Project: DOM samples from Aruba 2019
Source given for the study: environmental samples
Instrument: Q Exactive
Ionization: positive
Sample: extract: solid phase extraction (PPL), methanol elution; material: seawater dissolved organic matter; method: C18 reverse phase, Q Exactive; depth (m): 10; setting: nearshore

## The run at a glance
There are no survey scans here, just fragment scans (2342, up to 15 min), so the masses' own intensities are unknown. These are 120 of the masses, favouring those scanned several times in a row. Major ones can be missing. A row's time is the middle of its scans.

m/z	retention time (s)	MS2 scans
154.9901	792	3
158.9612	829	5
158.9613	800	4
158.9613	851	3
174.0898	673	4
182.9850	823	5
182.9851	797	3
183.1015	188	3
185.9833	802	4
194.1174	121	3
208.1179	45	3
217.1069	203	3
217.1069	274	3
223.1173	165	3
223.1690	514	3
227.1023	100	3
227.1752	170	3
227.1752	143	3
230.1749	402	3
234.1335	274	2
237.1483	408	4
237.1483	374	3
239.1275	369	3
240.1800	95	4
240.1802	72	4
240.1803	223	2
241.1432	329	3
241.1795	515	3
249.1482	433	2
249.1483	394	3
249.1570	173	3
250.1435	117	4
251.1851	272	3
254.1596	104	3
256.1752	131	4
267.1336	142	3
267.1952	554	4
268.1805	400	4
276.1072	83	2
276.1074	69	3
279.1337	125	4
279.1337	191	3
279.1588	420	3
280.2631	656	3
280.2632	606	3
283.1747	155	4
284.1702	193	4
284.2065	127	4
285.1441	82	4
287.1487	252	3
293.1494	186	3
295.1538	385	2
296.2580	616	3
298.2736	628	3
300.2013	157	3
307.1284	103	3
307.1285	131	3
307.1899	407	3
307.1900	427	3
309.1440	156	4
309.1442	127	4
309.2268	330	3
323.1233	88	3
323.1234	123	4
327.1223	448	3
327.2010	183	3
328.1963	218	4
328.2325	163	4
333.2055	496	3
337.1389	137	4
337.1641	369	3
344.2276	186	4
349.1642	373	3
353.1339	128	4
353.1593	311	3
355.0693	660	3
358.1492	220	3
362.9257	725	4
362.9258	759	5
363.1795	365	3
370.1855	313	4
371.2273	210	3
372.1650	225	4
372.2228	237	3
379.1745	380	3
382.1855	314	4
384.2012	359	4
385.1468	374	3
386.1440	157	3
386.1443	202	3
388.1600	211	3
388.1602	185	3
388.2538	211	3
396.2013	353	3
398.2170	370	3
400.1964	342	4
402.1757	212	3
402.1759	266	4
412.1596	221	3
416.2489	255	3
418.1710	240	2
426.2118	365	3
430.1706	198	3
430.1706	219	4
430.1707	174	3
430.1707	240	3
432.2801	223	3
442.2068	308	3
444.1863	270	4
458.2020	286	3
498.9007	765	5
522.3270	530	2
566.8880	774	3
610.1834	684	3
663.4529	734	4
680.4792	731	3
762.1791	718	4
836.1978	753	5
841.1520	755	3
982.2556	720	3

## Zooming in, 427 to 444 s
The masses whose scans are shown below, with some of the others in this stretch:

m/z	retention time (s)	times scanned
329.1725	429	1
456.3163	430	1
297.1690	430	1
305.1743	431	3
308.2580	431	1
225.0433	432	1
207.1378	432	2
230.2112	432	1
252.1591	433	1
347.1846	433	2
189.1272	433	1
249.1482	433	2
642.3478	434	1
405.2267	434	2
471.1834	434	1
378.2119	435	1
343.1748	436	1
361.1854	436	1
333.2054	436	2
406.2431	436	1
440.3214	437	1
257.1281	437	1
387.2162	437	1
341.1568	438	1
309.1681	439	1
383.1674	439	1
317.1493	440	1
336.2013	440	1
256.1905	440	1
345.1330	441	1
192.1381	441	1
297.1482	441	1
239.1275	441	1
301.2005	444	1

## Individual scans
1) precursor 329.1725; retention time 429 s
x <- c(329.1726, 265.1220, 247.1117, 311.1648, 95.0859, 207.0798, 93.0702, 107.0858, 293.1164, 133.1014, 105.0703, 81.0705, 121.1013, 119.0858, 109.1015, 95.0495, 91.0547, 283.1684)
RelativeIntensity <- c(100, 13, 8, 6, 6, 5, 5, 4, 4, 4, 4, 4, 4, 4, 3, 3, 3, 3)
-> Composition C18H26NaO4+; not identified further. This ion alone may not settle the call.
Assigned peaks: 329.1726 C18H26NaO4+ precursor | 133.1014 C10H13+ | 121.1013 C9H13+ | 119.0858 C9H11+ | 109.1015 C8H13+ | 107.0858 C8H11+ | 105.0703 C8H9+ | 95.0859 C7H11+ | 95.0495 C6H7O+ | 93.0702 C7H9+ | 91.0547 C7H7+ | 81.0705 C6H9+

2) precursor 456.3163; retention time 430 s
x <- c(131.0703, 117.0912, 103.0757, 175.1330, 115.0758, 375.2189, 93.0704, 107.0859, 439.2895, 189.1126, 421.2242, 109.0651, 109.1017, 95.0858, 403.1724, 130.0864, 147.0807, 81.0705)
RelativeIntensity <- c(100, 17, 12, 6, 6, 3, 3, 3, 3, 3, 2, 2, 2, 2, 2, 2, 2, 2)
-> C21H46NO9+; most likely C21H42O9 as [M+NH4]+. No structure assigned.
Structure candidates for C21H42O9 [M+NH4]+, most likely first: CC(O)COC(C)COC(C)COC(C)COC(C)COC(C)COC(C)C(=O)O (in silico), p=0.19 | CC(O)COC(C)COC(C)COC(C)COC(C)COC(C)COCCC(=O)O, p=0.08 | something else, p=0.73
Assigned peaks: 175.1330 C9H19O3+ | 131.0703 C6H11O3+ | 117.0912 C6H13O2+ | 115.0758 C6H11O2+ | 103.0757 C5H11O2+

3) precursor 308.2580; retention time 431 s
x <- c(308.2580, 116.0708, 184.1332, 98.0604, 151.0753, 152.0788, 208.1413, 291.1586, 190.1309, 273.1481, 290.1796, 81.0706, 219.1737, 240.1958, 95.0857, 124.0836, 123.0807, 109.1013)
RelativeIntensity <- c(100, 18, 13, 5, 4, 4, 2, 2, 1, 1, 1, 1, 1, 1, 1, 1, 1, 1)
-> Ion formula probably C19H34NO2+. This scan alone may not settle the call.
Assigned peaks: 308.2580 C19H34NO2+ precursor | 240.1958 C14H26NO2+ (loss of C5H8) | 219.1737 C15H23O+ (loss of C4H11NO) | 184.1332 C10H18NO2+ | 151.0753 C9H11O2+ | 123.0807 C8H11O+ | 116.0708 C5H10NO2+ | 109.1013 C8H13+ | 98.0604 C5H8NO+ | 95.0857 C7H11+ | 81.0706 C6H9+

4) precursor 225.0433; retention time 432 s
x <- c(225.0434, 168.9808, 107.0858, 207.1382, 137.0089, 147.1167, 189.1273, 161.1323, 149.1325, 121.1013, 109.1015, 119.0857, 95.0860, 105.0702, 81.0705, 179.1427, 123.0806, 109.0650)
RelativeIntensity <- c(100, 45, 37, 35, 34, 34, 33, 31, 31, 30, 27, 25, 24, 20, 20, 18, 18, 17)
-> Neutral losses: C4H8 to 168.9808. Low-mass fragments fit 109.0650 C7H9O+, 105.0702 C8H9+, 81.0705 C6H9+.

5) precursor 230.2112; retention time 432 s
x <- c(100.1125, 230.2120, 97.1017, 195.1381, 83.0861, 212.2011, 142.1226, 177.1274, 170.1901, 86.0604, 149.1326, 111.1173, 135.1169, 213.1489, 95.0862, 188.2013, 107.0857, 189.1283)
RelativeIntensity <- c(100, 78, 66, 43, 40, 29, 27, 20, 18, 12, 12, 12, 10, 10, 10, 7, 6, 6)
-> Composition C13H28NO2+; not identified further.
Assigned peaks: 230.2120 C13H28NO2+ precursor | 212.2011 C13H26NO+ (loss of H2O) | 188.2013 C11H26NO+ (loss of C2H2O) | 170.1901 C11H24N+ (loss of C2H4O2) | 149.1326 C11H17+ | 142.1226 C8H16NO+ (loss of C5H12O) | 135.1169 C10H15+ | 111.1173 C8H15+ | 107.0857 C8H11+ | 100.1125 C6H14N+ | 97.1017 C7H13+ | 95.0862 C7H11+ | 86.0604 C4H8NO+ | 83.0861 C6H11+

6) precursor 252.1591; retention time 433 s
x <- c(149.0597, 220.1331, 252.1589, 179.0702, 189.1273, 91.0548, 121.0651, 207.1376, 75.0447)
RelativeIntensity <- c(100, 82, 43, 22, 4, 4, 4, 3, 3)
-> C14H22NO3+; most likely C14H21NO3 as [M+H]+. No structure assigned.
Structure candidates for C14H21NO3 [M+H]+, most likely first: CCN(CC)C(=O)c1cccc(C(OC)OC)c1 (in silico), p=0.14 | N,N-diethyl-4-methoxy-3-(methoxymethyl)benzamide, CCN(CC)C(=O)c1ccc(OC)c(COC)c1, p=0.04 | something else, p=0.82
Assigned peaks: 252.1589 C14H22NO3+ precursor | 220.1331 C13H18NO2+ (loss of CH4O) | 179.0702 C10H11O3+ (loss of C4H11N) | 149.0597 C9H9O2+

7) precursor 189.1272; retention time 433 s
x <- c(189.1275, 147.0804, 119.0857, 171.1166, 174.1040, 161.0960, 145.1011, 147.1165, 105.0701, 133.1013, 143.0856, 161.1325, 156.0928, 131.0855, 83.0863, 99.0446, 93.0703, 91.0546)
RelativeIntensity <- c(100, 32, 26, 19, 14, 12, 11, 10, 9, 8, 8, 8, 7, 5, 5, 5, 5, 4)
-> Composition C13H17O+; not identified further.
Assigned peaks: 189.1275 C13H17O+ precursor | 174.1040 C12H14O+• | 171.1166 C13H15+ (loss of H2O) | 161.1325 C12H17+ (loss of CO) | 161.0960 C11H13O+ (loss of C2H4) | 156.0928 C12H12+• | 147.1165 C11H15+ (loss of C2H2O) | 147.0804 C10H11O+ (loss of C3H6) | 145.1011 C11H13+ (loss of C2H4O) | 143.0856 C11H11+ (loss of C2H6O) | 133.1013 C10H13+ (loss of C3H4O) | 131.0855 C10H11+ (loss of C3H6O) | 119.0857 C9H11+ (loss of C4H6O) | 105.0701 C8H9+ (loss of C5H8O) | 93.0703 C7H9+ (loss of C6H8O) | 91.0546 C7H7+ (loss of C6H10O) | 83.0863 C6H11+

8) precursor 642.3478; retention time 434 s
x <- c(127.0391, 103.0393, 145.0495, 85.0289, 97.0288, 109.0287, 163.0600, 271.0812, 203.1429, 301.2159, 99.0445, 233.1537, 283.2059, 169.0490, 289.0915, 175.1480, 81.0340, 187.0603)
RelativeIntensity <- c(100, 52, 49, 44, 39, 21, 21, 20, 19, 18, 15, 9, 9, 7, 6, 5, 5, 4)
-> Tentatively CC1=CCOC(=O)CC(C)(O)CC(=O)OCC2OC(OC(=O)C3=CCCC4C3(C)CCC(C)C4(C)C(O)C1)C(O)C(O)C2O or a related isomer (C32H48O12, [M+NH4]+).
Structure candidates for C32H48O12 [M+NH4]+, most likely first: CC1=CCOC(=O)CC(C)(O)CC(=O)OCC2OC(OC(=O)C3=CCCC4C3(C)CCC(C)C4(C)C(O)C1)C(O)C(O)C2O, p=0.29 | something else, p=0.71
Assigned peaks: 301.2159 C20H29O2+ | 289.0915 C12H17O8+ | 283.2059 C20H27O+ | 271.0812 C12H15O7+ | 233.1537 C15H21O2+ | 203.1429 C14H19O+ | 187.0603 C8H11O5+ | 175.1480 C13H19+ | 169.0490 C8H9O4+ | 163.0600 C6H11O5+ | 145.0495 C6H9O4+ | 127.0391 C6H7O3+ | 109.0287 C6H5O2+ | 103.0393 C4H7O3+ | 99.0445 C5H7O2+ | 97.0288 C5H5O2+ | 85.0289 C4H5O2+ | 81.0340 C5H5O+

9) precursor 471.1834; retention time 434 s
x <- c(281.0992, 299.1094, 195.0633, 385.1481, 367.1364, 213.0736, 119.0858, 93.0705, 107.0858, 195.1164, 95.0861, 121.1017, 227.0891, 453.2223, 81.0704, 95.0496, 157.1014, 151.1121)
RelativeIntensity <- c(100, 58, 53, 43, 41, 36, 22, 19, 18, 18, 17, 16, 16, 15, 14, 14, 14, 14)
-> Tentative formulas, best first: C20H32NaO11+, score 0.59. Top candidate: [M+Na]+ of C20H32O11. Under C20H32NaO11+: fragment formulas: 385.1481 C16H26NaO9+, 367.1364 C16H24NaO8+, 299.1094 C12H20NaO7+, 281.0992 C12H18NaO6+, 227.0891 C9H16NaO5+, 213.0736 C8H14NaO5+, 195.1164 C15H15+, 195.0633 C8H12NaO4+, 157.1014 C12H13+, 151.1121 C10H15O+, 121.1017 C9H13+, 119.0858 C9H11+, 107.0858 C8H11+, 95.0861 C7H11+, 95.0496 C6H7O+, 93.0705 C7H9+, 81.0704 C6H9+.

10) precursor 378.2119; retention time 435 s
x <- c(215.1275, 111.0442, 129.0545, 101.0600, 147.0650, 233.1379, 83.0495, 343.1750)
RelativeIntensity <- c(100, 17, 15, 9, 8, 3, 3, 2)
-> C17H32NO8+; most likely C17H28O8 as [M+NH4]+. No structure assigned. Likely class: Carboxylic acids and derivatives.
Assigned peaks: 215.1275 C11H19O4+ | 147.0650 C6H11O4+ | 129.0545 C6H9O3+ | 111.0442 C6H7O2+ | 101.0600 C5H9O2+

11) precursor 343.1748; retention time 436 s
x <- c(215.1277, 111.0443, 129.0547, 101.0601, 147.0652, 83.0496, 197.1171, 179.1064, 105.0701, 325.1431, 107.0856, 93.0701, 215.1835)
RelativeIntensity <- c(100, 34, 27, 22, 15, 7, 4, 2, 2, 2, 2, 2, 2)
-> Comes out with scan 10, and the two masses fit one molecule, C17H28O8, as [M+NH4]+ there and [M+H-H2O]+ here. So this ion is probably C17H27O7+.
Assigned peaks: 215.1277 C11H19O4+ | 197.1171 C11H17O3+ | 147.0652 C6H11O4+ | 129.0547 C6H9O3+ | 111.0443 C6H7O2+ | 101.0601 C5H9O2+ | 83.0496 C5H7O+

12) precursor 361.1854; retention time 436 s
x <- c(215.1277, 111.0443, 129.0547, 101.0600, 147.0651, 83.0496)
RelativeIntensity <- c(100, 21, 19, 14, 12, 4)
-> Appears at about the same time as scan 10, and together they fit one molecule, C17H28O8, as [M+NH4]+ there and [M+H]+ here. That would make the ion C17H29O8+.
Assigned peaks: 215.1277 C11H19O4+ | 147.0651 C6H11O4+ | 129.0547 C6H9O3+ | 111.0443 C6H7O2+ | 101.0600 C5H9O2+ | 83.0496 C5H7O+

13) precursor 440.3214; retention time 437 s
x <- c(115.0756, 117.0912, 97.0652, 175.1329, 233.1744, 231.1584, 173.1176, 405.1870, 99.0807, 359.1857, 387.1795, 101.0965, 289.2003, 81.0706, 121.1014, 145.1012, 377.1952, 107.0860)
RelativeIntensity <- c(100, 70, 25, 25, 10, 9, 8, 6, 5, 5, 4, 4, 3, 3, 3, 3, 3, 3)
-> C21H46NO8+; most likely C21H42O8 as [M+NH4]+. No structure assigned. Likely class: Organooxygen compounds.
Assigned peaks: 233.1744 C12H25O4+ | 231.1584 C12H23O4+ | 175.1329 C9H19O3+ | 173.1176 C9H17O3+ | 117.0912 C6H13O2+ | 115.0756 C6H11O2+ | 99.0807 C6H11O+ | 97.0652 C6H9O+

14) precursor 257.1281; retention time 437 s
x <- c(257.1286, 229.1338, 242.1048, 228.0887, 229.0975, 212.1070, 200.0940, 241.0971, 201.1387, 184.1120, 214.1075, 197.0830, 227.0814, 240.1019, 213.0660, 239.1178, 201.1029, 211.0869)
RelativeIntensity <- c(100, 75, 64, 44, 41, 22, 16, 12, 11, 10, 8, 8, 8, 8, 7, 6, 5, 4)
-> Composition C15H17N2O2+; not identified further. May be an in-source fragment.
Assigned peaks: 257.1286 C15H17N2O2+ precursor | 242.1048 C14H14N2O2+• | 241.0971 C14H13N2O2+ (loss of CH4) | 240.1019 C15H14NO2+ (loss of NH3) | 239.1178 C15H15N2O+ (loss of H2O) | 229.1338 C14H17N2O+ (loss of CO) | 229.0975 C13H13N2O2+ (loss of C2H4) | 228.0887 C13H12N2O2+• | 227.0814 C13H11N2O2+ (loss of C2H6) | 213.0660 C12H9N2O2+ (loss of C3H8) | 212.1070 C14H14NO+ (loss of CH3NO) | 211.0869 C13H11N2O+ (loss of C2H6O) | 201.1387 C13H17N2+ (loss of C2O2) | 201.1029 C12H13N2O+ (loss of C3H4O) | 200.0940 C12H12N2O+• | 197.0830 C13H11NO+• | 184.1120 C13H14N+ (loss of C2H3NO2)

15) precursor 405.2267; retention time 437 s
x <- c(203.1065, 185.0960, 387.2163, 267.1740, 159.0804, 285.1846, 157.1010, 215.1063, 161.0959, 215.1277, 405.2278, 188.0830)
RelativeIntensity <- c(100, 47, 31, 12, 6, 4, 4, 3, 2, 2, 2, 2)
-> Composition C23H33O6+; not identified further.
Assigned peaks: 405.2278 C23H33O6+ precursor | 387.2163 C23H31O5+ (loss of H2O) | 285.1846 C19H25O2+ | 267.1740 C19H23O+ | 203.1065 C13H15O2+ | 185.0960 C13H13O+ | 159.0804 C11H11O+ | 157.1010 C12H13+

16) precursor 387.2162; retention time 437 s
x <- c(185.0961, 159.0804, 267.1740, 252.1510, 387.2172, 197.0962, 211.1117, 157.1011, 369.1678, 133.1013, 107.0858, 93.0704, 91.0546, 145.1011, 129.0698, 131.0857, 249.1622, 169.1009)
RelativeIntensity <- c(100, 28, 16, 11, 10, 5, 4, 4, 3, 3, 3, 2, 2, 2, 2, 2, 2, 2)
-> Composition C23H31O5+; not identified further.
Assigned peaks: 387.2172 C23H31O5+ precursor | 267.1740 C19H23O+ | 252.1510 C18H20O+• | 211.1117 C15H15O+ | 197.0962 C14H13O+ | 185.0961 C13H13O+ | 159.0804 C11H11O+

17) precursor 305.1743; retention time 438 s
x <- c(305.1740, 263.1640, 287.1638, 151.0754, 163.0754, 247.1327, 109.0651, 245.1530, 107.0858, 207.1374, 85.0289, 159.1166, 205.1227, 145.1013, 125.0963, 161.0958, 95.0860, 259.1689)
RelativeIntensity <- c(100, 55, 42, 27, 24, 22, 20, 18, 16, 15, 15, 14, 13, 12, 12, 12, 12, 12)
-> Composition C18H25O4+; not identified further.
Assigned peaks: 305.1740 C18H25O4+ precursor | 287.1638 C18H23O3+ (loss of H2O) | 263.1640 C16H23O3+ (loss of C2H2O) | 259.1689 C17H23O2+ (loss of CH2O2) | 247.1327 C15H19O3+ (loss of C3H6O) | 245.1530 C16H21O2+ (loss of C2H4O2) | 207.1374 C13H19O2+ (loss of C5H6O2) | 205.1227 C13H17O2+ | 163.0754 C10H11O2+ | 161.0958 C11H13O+ | 159.1166 C12H15+ | 151.0754 C9H11O2+ | 145.1013 C11H13+ | 125.0963 C8H13O+ | 109.0651 C7H9O+ | 107.0858 C8H11+ | 95.0860 C7H11+ | 85.0289 C4H5O2+

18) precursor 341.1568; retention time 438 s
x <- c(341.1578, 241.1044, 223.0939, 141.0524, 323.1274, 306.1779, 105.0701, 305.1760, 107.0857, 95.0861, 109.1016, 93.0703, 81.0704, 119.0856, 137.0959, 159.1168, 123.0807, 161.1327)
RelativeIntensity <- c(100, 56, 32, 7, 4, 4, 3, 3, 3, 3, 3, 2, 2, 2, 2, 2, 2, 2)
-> C15H26NaO7+; most likely C15H26O7 as [M+Na]+. No structure assigned.
Assigned peaks: 341.1578 C15H26NaO7+ precursor | 241.1044 C10H18NaO5+ | 223.0939 C10H16NaO4+ | 141.0524 C5H10NaO3+ | 119.0856 C9H11+ | 109.1016 C8H13+ | 107.0857 C8H11+ | 105.0701 C8H9+ | 95.0861 C7H11+ | 93.0703 C7H9+ | 81.0704 C6H9+

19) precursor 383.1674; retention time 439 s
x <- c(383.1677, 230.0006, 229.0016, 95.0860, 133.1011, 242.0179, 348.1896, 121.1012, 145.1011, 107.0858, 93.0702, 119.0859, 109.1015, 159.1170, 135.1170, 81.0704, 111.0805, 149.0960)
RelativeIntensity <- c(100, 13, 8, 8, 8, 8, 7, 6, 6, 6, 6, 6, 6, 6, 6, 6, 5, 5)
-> Comes out with scan 10, and the two masses fit one molecule, C17H28O8, as [M+NH4]+ there and [M+Na]+ here. The ion is then C17H28NaO8+.
Assigned peaks: 383.1677 C17H28NaO8+ precursor | 159.1170 C12H15+ | 149.0960 C10H13O+ | 145.1011 C11H13+ | 135.1170 C10H15+ | 133.1011 C10H13+ | 121.1012 C9H13+ | 119.0859 C9H11+ | 111.0805 C7H11O+ | 109.1015 C8H13+ | 107.0858 C8H11+ | 95.0860 C7H11+ | 93.0702 C7H9+ | 81.0704 C6H9+

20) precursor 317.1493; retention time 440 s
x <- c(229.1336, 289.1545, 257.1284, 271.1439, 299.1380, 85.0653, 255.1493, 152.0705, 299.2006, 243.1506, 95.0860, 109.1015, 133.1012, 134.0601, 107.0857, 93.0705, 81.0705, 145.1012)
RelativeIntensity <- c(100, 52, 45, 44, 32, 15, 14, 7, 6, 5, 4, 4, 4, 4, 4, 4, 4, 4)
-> C17H21N2O4+; most likely C17H20N2O4 as [M+H]+. No structure assigned. Likely class: Tetrapyrroles and derivatives.
Structure candidates for C17H20N2O4 [M+H]+, most likely first: CCC1=C(C)C(=O)NC1=Cc1[nH]c(C=O)c(CCC(=O)O)c1C (in silico), p=0.11 | CCC1=C(C)C(=Cc2[nH]c(C=O)c(CCC(=O)O)c2C)NC1=O (in silico), p=0.05 | something else, p=0.84
Assigned peaks: 289.1545 C16H21N2O3+ (loss of CO) | 271.1439 C16H19N2O2+ (loss of CH2O2) | 257.1284 C15H17N2O2+ (loss of C2H4O2) | 255.1493 C16H19N2O+ (loss of CH2O3) | 229.1336 C14H17N2O+ (loss of C3H4O3) | 152.0705 C8H10NO2+ | 133.1012 C10H13+ | 109.1015 C8H13+ | 95.0860 C7H11+ | 85.0653 C5H9O+

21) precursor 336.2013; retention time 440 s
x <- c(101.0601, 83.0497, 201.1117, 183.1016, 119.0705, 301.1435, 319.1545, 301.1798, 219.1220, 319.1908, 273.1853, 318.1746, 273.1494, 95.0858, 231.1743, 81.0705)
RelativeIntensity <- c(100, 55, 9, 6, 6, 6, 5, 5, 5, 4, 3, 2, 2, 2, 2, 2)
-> Appears at about the same time as scan 18, and the two masses fit one molecule, C15H26O7, as [M+Na]+ there and [M+NH4]+ here. So this ion is probably C15H30NO7+.
Assigned peaks: 219.1220 C10H19O5+ | 201.1117 C10H17O4+ | 183.1016 C10H15O3+ | 119.0705 C5H11O3+ | 101.0601 C5H9O2+ | 83.0497 C5H7O+

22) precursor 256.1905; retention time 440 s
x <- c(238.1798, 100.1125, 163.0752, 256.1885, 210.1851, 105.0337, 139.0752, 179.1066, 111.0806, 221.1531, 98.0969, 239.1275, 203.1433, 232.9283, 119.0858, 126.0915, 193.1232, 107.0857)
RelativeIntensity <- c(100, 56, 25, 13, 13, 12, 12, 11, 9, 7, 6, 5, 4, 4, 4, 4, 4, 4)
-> C14H26NO3+; most likely C14H25NO3 as [M+H]+. No structure assigned.
Assigned peaks: 256.1885 C14H26NO3+ precursor | 238.1798 C14H24NO2+ (loss of H2O) | 221.1531 C14H21O2+ (loss of H2O + NH3) | 210.1851 C13H24NO+ (loss of CH2O2) | 203.1433 C14H19O+ (loss of 2 H2O + NH3) | 179.1066 C11H15O2+ | 139.0752 C8H11O2+ | 111.0806 C7H11O+ | 105.0337 C7H5O+ | 100.1125 C6H14N+ | 98.0969 C6H12N+

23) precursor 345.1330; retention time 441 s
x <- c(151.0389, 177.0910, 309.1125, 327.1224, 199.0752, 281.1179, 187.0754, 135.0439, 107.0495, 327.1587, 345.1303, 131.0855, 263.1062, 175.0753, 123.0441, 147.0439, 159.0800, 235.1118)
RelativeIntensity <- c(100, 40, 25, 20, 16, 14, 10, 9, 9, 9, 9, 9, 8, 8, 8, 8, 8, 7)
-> Composition C19H21O6+; not identified further.
Assigned peaks: 345.1303 C19H21O6+ precursor | 327.1224 C19H19O5+ (loss of H2O) | 309.1125 C19H17O4+ (loss of 2 H2O) | 281.1179 C18H17O3+ (loss of CH2O2 + H2O) | 263.1062 C18H15O2+ | 235.1118 C17H15O+ | 199.0752 C13H11O2+ | 187.0754 C12H11O2+ | 177.0910 C11H13O2+ | 175.0753 C11H11O2+ | 159.0800 C11H11O+ | 151.0389 C8H7O3+ | 147.0439 C9H7O2+ | 135.0439 C8H7O2+ | 131.0855 C10H11+ | 123.0441 C7H7O2+ | 107.0495 C7H7O+

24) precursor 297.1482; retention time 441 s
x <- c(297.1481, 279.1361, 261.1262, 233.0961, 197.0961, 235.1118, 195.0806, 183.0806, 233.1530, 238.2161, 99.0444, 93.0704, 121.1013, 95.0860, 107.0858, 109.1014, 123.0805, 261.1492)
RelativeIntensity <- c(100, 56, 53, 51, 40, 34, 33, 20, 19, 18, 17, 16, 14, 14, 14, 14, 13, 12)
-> Composition C19H21O3+; not identified further.
Assigned peaks: 297.1481 C19H21O3+ precursor | 235.1118 C17H15O+ (loss of C2H6O2) | 233.0961 C17H13O+ | 197.0961 C14H13O+ | 195.0806 C14H11O+ | 183.0806 C13H11O+ | 123.0805 C8H11O+ | 121.1013 C9H13+ | 109.1014 C8H13+ | 107.0858 C8H11+ | 99.0444 C5H7O2+ | 95.0860 C7H11+ | 93.0704 C7H9+

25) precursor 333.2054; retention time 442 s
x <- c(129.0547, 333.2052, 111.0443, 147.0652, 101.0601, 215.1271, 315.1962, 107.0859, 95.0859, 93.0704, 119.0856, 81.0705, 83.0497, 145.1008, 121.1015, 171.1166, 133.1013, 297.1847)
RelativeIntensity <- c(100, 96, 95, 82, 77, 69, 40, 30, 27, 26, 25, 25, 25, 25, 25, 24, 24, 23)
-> Composition C20H29O4+; not identified further.
Assigned peaks: 333.2052 C20H29O4+ precursor | 315.1962 C20H27O3+ (loss of H2O) | 297.1847 C20H25O2+ (loss of 2 H2O) | 215.1271 C11H19O4+ | 171.1166 C13H15+ | 147.0652 C6H11O4+ | 145.1008 C11H13+ | 133.1013 C10H13+ | 129.0547 C6H9O3+ | 121.1015 C9H13+ | 119.0856 C9H11+ | 111.0443 C6H7O2+ | 107.0859 C8H11+ | 101.0601 C5H9O2+ | 95.0859 C7H11+ | 93.0704 C7H9+ | 83.0497 C5H7O+ | 81.0705 C6H9+

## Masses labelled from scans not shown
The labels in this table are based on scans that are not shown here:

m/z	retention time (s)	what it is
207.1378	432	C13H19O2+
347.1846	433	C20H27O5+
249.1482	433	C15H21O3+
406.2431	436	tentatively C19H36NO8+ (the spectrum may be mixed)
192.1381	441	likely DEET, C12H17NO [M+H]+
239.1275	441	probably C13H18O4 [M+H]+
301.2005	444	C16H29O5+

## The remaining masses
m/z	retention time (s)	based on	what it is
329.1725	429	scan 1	probably C18H26NaO4+
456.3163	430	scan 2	probably C21H42O9 [M+NH4]+
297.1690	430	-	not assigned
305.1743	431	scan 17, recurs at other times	C18H25O4+ (perhaps background, or a peak's tail)
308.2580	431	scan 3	tentatively C19H34NO2+
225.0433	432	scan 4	not assigned
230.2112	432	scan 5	C13H28NO2+
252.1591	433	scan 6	probably C14H21NO3 [M+H]+
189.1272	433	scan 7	C13H17O+
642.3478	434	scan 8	tentatively CC1=CCOC(=O)CC(C)(O)CC(=O)OCC2OC(OC(=O)C3=CCCC4C3(C)CCC(C)C4(C)C(O)C1)C(O)C(O)C2O or an isomer, C32H48O12 [M+NH4]+
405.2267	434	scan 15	C23H33O6+
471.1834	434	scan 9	not assigned
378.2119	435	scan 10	probably C17H28O8 [M+NH4]+
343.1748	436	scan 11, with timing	probably [M+H-H2O]+ of the molecule that gives 378.2119 (C17H28O8)
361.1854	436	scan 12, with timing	probably [M+H]+ of the molecule that gives 378.2119 (C17H28O8)
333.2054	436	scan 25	C20H29O4+
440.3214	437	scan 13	probably C21H42O8 [M+NH4]+
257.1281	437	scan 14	C15H17N2O2+
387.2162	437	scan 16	C23H31O5+
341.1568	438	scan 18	probably C15H26O7 [M+Na]+
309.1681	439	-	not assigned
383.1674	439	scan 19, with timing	probably [M+Na]+ of the molecule that gives 378.2119 (C17H28O8)
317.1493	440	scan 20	probably C17H20N2O4 [M+H]+
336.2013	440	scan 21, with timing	probably [M+NH4]+ of the molecule that gives 341.1568 (C15H26O7)
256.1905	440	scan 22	probably C14H25NO3 [M+H]+
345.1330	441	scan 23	C19H21O6+
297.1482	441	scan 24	C19H21O3+

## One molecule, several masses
- At 435 s, 4 masses probably come from one molecule, C17H28O8: 378.2119 [M+NH4]+, 361.1854 [M+H]+, 383.1674 [M+Na]+ and 343.1748 [M+H-H2O]+.
- At 438 s, 2 masses probably come from one molecule, C15H26O7: 341.1568 [M+Na]+ and 336.2013 [M+NH4]+.